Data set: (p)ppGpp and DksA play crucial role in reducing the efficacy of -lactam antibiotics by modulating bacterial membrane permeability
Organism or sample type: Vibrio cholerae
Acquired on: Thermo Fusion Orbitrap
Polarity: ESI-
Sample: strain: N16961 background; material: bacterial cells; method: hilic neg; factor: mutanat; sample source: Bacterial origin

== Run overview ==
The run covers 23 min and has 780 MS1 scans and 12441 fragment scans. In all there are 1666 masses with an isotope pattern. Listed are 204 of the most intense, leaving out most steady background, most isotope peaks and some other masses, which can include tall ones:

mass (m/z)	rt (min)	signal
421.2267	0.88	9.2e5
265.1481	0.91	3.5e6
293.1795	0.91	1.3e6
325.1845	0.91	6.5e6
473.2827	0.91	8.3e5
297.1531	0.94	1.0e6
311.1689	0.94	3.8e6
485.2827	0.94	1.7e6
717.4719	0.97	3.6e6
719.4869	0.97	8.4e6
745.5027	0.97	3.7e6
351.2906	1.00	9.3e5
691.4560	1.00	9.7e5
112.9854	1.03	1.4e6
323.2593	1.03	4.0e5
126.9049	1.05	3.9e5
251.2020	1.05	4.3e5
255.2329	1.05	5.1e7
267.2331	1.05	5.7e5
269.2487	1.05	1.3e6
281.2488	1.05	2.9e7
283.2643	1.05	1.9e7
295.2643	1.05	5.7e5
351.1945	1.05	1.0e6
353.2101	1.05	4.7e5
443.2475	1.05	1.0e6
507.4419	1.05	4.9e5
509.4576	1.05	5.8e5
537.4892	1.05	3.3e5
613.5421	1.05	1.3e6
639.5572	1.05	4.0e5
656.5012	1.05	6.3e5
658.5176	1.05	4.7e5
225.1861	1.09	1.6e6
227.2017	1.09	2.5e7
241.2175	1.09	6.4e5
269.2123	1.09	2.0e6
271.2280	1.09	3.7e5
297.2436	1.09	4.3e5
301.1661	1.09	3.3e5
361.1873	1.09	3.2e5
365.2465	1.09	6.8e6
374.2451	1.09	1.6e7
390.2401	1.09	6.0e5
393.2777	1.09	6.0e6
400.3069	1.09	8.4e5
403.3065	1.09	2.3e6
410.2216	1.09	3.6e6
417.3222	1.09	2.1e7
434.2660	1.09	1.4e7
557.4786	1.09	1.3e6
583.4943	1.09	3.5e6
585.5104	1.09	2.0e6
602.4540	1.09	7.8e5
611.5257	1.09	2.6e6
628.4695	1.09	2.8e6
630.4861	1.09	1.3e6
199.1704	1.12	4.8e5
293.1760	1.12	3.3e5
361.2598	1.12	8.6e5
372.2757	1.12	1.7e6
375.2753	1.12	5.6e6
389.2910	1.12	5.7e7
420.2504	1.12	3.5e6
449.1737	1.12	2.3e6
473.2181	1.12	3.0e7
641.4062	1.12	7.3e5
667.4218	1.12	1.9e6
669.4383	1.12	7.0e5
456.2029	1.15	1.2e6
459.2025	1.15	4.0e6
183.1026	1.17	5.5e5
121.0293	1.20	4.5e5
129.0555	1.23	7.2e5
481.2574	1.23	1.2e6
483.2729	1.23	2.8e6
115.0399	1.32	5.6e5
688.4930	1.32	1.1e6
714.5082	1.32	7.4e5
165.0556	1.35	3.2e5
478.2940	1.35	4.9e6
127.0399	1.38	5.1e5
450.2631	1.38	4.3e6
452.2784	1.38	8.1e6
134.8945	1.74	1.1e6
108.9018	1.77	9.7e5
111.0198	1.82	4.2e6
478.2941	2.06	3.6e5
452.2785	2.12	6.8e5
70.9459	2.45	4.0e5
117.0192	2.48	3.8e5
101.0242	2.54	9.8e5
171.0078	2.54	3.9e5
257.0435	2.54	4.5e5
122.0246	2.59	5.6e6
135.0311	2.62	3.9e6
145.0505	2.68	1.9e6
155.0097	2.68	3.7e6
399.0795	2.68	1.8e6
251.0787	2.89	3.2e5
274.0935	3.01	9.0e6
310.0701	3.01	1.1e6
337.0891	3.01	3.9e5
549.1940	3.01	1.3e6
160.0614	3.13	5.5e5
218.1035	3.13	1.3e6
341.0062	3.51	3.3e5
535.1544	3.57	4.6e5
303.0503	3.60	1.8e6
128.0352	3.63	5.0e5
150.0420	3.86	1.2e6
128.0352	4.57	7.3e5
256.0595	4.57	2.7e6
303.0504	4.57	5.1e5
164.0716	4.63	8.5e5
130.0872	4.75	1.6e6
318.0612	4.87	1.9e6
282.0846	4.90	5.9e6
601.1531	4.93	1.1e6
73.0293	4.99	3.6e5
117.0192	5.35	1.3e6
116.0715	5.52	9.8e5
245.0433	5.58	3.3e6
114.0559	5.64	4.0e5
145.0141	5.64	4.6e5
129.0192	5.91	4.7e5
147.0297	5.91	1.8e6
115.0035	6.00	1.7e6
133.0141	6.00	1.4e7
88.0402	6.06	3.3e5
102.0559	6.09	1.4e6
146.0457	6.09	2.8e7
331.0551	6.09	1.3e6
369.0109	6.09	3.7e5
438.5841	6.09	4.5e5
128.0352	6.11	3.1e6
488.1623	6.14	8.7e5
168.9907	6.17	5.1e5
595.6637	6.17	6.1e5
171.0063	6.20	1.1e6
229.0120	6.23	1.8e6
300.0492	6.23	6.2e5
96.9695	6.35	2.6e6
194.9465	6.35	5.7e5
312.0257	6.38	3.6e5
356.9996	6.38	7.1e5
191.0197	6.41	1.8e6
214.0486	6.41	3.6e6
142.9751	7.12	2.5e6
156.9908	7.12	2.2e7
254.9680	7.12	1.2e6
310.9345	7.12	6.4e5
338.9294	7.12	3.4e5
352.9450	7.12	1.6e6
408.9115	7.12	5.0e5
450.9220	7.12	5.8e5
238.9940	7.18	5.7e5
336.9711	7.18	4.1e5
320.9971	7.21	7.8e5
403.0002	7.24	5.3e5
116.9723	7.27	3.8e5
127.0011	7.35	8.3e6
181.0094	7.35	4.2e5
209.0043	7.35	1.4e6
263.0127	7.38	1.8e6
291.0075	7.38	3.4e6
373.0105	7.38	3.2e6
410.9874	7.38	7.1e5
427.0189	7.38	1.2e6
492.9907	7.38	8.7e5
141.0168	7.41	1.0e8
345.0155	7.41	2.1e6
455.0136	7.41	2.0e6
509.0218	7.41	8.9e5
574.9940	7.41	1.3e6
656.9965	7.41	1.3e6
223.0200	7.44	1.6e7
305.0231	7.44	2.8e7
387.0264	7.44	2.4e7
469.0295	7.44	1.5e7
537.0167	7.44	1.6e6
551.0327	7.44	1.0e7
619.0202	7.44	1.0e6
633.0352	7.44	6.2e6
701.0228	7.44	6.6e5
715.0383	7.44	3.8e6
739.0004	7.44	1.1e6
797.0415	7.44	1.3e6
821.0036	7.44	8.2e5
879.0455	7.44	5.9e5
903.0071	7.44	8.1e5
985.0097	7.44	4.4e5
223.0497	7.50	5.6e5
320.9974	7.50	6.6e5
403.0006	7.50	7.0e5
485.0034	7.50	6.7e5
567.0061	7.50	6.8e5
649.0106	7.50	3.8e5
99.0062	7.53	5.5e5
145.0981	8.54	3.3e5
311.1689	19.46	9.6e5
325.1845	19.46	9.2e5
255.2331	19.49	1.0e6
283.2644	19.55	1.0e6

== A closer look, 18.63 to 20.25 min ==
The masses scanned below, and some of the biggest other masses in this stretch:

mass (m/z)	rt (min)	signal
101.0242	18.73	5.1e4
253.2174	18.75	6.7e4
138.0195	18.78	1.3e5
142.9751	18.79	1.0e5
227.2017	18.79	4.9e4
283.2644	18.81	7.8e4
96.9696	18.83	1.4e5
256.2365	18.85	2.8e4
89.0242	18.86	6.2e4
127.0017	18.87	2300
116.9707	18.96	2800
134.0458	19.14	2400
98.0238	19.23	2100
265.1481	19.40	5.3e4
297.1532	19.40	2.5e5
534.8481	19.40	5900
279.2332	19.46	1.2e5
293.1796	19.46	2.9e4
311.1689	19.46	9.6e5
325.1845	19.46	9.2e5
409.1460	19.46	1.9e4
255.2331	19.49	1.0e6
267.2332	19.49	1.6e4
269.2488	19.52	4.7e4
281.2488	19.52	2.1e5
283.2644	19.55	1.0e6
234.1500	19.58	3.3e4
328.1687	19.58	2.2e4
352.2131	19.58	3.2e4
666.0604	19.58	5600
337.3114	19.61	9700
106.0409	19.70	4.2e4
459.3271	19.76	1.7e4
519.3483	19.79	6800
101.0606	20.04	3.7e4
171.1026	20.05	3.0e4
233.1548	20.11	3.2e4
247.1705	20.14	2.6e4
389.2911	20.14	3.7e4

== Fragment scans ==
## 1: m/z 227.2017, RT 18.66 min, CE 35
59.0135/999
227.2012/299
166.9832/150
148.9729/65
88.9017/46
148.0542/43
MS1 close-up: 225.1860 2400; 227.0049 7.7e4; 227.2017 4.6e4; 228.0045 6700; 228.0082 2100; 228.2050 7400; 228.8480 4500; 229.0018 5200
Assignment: Likely formula C14H28O2 ([M-H]-, ion C14H27O2-). Likely class: Fatty Acyls.
Candidates for C14H28O2 [M-H]-, with the chance of each:
- Dodecyl acetate, CCCCCCCCCCCCOC(C)=O, p=11%
- Myristic acid, CCCCCCCCCCCCCC(=O)O, p=10%
- other, p=79%
Peaks:
- 59.0135 C2H3O2-
- 227.2012 precursor

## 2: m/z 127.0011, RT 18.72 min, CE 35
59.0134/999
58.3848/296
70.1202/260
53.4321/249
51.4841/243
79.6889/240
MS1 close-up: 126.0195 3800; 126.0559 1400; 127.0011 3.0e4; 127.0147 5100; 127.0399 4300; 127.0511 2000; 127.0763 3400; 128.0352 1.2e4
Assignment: Tentative composition C3H4NaO4-. Another ion of the same compound would help confirm this. Some main peaks are unassigned, so the spectrum may be mixed.

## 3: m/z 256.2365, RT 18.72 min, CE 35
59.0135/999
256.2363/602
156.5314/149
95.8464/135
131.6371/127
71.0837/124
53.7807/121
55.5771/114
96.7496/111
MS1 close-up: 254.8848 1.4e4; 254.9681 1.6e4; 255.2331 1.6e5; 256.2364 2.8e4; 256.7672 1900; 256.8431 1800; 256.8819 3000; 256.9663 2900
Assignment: Likely formula C16H32O2 ([M-H]-, ion C16H31O2-). What was isolated is the M+1 isotope of that ion.

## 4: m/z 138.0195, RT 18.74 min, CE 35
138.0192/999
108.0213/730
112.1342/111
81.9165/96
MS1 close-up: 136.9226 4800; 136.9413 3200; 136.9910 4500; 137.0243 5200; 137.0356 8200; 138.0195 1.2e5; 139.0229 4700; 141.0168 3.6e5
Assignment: Likely formula C6H5NO3 ([M-H]-, ion C6H4NO3-).

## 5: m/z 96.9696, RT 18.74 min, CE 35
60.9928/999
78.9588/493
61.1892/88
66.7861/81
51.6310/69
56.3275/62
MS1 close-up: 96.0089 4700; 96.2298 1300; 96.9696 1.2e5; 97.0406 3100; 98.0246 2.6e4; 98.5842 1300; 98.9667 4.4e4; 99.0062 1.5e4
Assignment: Tentative composition CH2ClO3-. This scan alone may not settle the call.
Peaks:
- 60.9928 CHO3- loss of HCl
- 78.9588 CClO2- loss of H2O

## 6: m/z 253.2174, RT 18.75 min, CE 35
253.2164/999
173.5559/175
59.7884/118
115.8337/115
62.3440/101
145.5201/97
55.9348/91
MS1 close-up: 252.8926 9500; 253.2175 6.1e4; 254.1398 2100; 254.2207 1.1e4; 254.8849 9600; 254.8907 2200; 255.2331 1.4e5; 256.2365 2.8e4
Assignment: Tentative composition C16H29O2-. This scan alone may not settle the call.

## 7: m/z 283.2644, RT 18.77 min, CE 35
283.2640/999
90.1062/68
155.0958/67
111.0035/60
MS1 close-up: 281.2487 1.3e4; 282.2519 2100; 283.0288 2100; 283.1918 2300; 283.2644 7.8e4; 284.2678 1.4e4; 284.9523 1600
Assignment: Tentative composition C18H35O2-.

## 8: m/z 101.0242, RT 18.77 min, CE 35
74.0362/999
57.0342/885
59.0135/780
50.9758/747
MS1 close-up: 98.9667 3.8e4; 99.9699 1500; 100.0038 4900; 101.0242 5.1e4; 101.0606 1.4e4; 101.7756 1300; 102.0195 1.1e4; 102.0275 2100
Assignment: Tentative composition C4H5O3-.

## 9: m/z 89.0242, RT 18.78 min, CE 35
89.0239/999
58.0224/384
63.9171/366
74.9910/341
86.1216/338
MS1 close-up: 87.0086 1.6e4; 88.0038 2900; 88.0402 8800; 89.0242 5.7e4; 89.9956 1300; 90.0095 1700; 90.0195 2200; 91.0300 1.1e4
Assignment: The ion is C3H5O3-. May be an in-source fragment. Some main peaks are unassigned, so the spectrum may be mixed.

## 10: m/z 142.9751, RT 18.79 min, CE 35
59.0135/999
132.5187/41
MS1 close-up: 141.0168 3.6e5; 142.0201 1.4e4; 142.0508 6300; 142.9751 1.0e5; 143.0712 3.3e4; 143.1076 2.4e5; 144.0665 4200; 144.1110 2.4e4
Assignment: Tentative composition C2H4ClO5-. Another ion of the same compound would help confirm this. The spectrum may be mixed.

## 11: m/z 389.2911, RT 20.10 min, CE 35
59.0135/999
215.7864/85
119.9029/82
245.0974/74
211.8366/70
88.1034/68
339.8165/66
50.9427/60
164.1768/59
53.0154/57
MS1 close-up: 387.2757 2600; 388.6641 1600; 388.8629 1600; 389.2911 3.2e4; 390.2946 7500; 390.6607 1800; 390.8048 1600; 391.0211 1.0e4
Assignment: Tentative composition C21H41O6-.
Peaks:
- 59.0135 C2H3O2-

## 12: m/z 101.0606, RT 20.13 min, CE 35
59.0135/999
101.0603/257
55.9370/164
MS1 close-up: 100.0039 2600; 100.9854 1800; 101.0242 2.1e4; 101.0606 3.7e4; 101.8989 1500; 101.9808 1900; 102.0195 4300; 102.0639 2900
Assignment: Tentative composition C5H9O2-. This scan alone may not settle the call.
Peaks:
- 59.0135 C2H3O2- loss of C3H6
- 101.0603 precursor

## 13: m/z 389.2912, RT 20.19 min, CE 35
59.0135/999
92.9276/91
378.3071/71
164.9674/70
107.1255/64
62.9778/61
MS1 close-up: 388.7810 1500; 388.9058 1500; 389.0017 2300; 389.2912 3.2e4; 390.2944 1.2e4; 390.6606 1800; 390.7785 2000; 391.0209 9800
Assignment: Tentative composition C21H41O6-.
Peaks:
- 59.0135 C2H3O2-

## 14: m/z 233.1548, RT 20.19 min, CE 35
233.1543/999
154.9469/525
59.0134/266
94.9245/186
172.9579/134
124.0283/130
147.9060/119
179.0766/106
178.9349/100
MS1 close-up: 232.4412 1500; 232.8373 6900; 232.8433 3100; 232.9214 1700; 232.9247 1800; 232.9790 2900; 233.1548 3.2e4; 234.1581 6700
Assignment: Tentative composition C15H21O2-. This scan alone may not settle the call. Some main peaks are unassigned, so the spectrum may be mixed.

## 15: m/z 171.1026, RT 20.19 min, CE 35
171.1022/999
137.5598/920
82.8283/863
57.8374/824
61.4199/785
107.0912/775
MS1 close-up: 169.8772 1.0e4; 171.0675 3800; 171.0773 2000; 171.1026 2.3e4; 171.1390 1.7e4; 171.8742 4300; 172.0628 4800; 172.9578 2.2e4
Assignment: Tentative composition C9H15O3-. This scan alone may not settle the call. Some main peaks are unassigned, so the spectrum may be mixed.

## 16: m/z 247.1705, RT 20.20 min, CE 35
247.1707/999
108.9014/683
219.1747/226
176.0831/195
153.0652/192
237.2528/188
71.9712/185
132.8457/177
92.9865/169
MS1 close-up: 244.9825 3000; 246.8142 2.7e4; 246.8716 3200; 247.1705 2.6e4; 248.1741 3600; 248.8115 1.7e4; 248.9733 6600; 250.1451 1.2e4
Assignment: Tentative composition C16H23O2-. Some main peaks are unassigned, so the spectrum may be mixed. The spectrum may be mixed.

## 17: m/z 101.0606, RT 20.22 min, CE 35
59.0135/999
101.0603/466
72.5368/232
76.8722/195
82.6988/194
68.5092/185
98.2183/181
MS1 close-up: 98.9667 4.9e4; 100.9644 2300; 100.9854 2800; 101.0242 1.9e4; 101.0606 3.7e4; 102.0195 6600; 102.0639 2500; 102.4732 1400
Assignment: Likely formula C5H10O2 ([M-H]-, ion C5H9O2-). This scan alone may not settle the call.
Peaks:
- 59.0135 C2H3O2- loss of C3H6
- 101.0603 precursor

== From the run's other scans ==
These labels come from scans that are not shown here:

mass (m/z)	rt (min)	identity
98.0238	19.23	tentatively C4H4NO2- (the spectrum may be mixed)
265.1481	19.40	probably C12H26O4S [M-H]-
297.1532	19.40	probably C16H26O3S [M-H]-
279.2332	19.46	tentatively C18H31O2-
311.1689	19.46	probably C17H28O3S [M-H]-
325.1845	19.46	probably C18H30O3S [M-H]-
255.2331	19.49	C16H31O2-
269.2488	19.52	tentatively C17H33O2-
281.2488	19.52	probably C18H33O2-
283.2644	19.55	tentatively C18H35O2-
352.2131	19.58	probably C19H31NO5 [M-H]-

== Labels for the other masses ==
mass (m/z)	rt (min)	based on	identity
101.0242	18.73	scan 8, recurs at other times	tentatively C4H5O3- (perhaps background, or a peak's tail)
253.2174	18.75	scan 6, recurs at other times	tentatively C16H29O2- (perhaps background, or a peak's tail)
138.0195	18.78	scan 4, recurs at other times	probably C6H5NO3 [M-H]- (perhaps background, or a peak's tail)
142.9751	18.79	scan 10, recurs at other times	tentatively C2H4ClO5- (the spectrum may be mixed) (perhaps background, or a peak's tail)
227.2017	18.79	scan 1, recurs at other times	probably C14H28O2 [M-H]- (perhaps background, or a peak's tail)
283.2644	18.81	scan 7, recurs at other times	tentatively C18H35O2- (perhaps background, or a peak's tail)
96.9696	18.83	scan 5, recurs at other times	tentatively CH2ClO3- (perhaps background, or a peak's tail)
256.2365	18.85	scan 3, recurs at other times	perhaps an isotope peak of C16H31O2- (perhaps background, or a peak's tail)
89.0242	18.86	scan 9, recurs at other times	probably C3H5O3- (the spectrum may be mixed) (perhaps background, or a peak's tail)
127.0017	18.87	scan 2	tentatively C3H4NaO4- (the spectrum may be mixed)
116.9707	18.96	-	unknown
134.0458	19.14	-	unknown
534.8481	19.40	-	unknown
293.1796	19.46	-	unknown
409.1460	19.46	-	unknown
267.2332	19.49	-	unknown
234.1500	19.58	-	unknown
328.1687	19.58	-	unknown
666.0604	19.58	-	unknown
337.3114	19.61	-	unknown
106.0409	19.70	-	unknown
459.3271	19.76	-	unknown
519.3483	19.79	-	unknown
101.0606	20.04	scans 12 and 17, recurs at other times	probably C5H10O2 [M-H]- (perhaps background, or a peak's tail)
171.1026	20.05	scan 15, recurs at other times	tentatively C9H15O3- (the spectrum may be mixed) (perhaps background, or a peak's tail)
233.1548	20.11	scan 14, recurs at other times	tentatively C15H21O2- (the spectrum may be mixed) (perhaps background, or a peak's tail)
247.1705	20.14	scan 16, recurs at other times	tentatively C16H23O2- (the spectrum may be mixed) (perhaps background, or a peak's tail)
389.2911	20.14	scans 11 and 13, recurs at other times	tentatively C21H41O6- (perhaps background, or a peak's tail)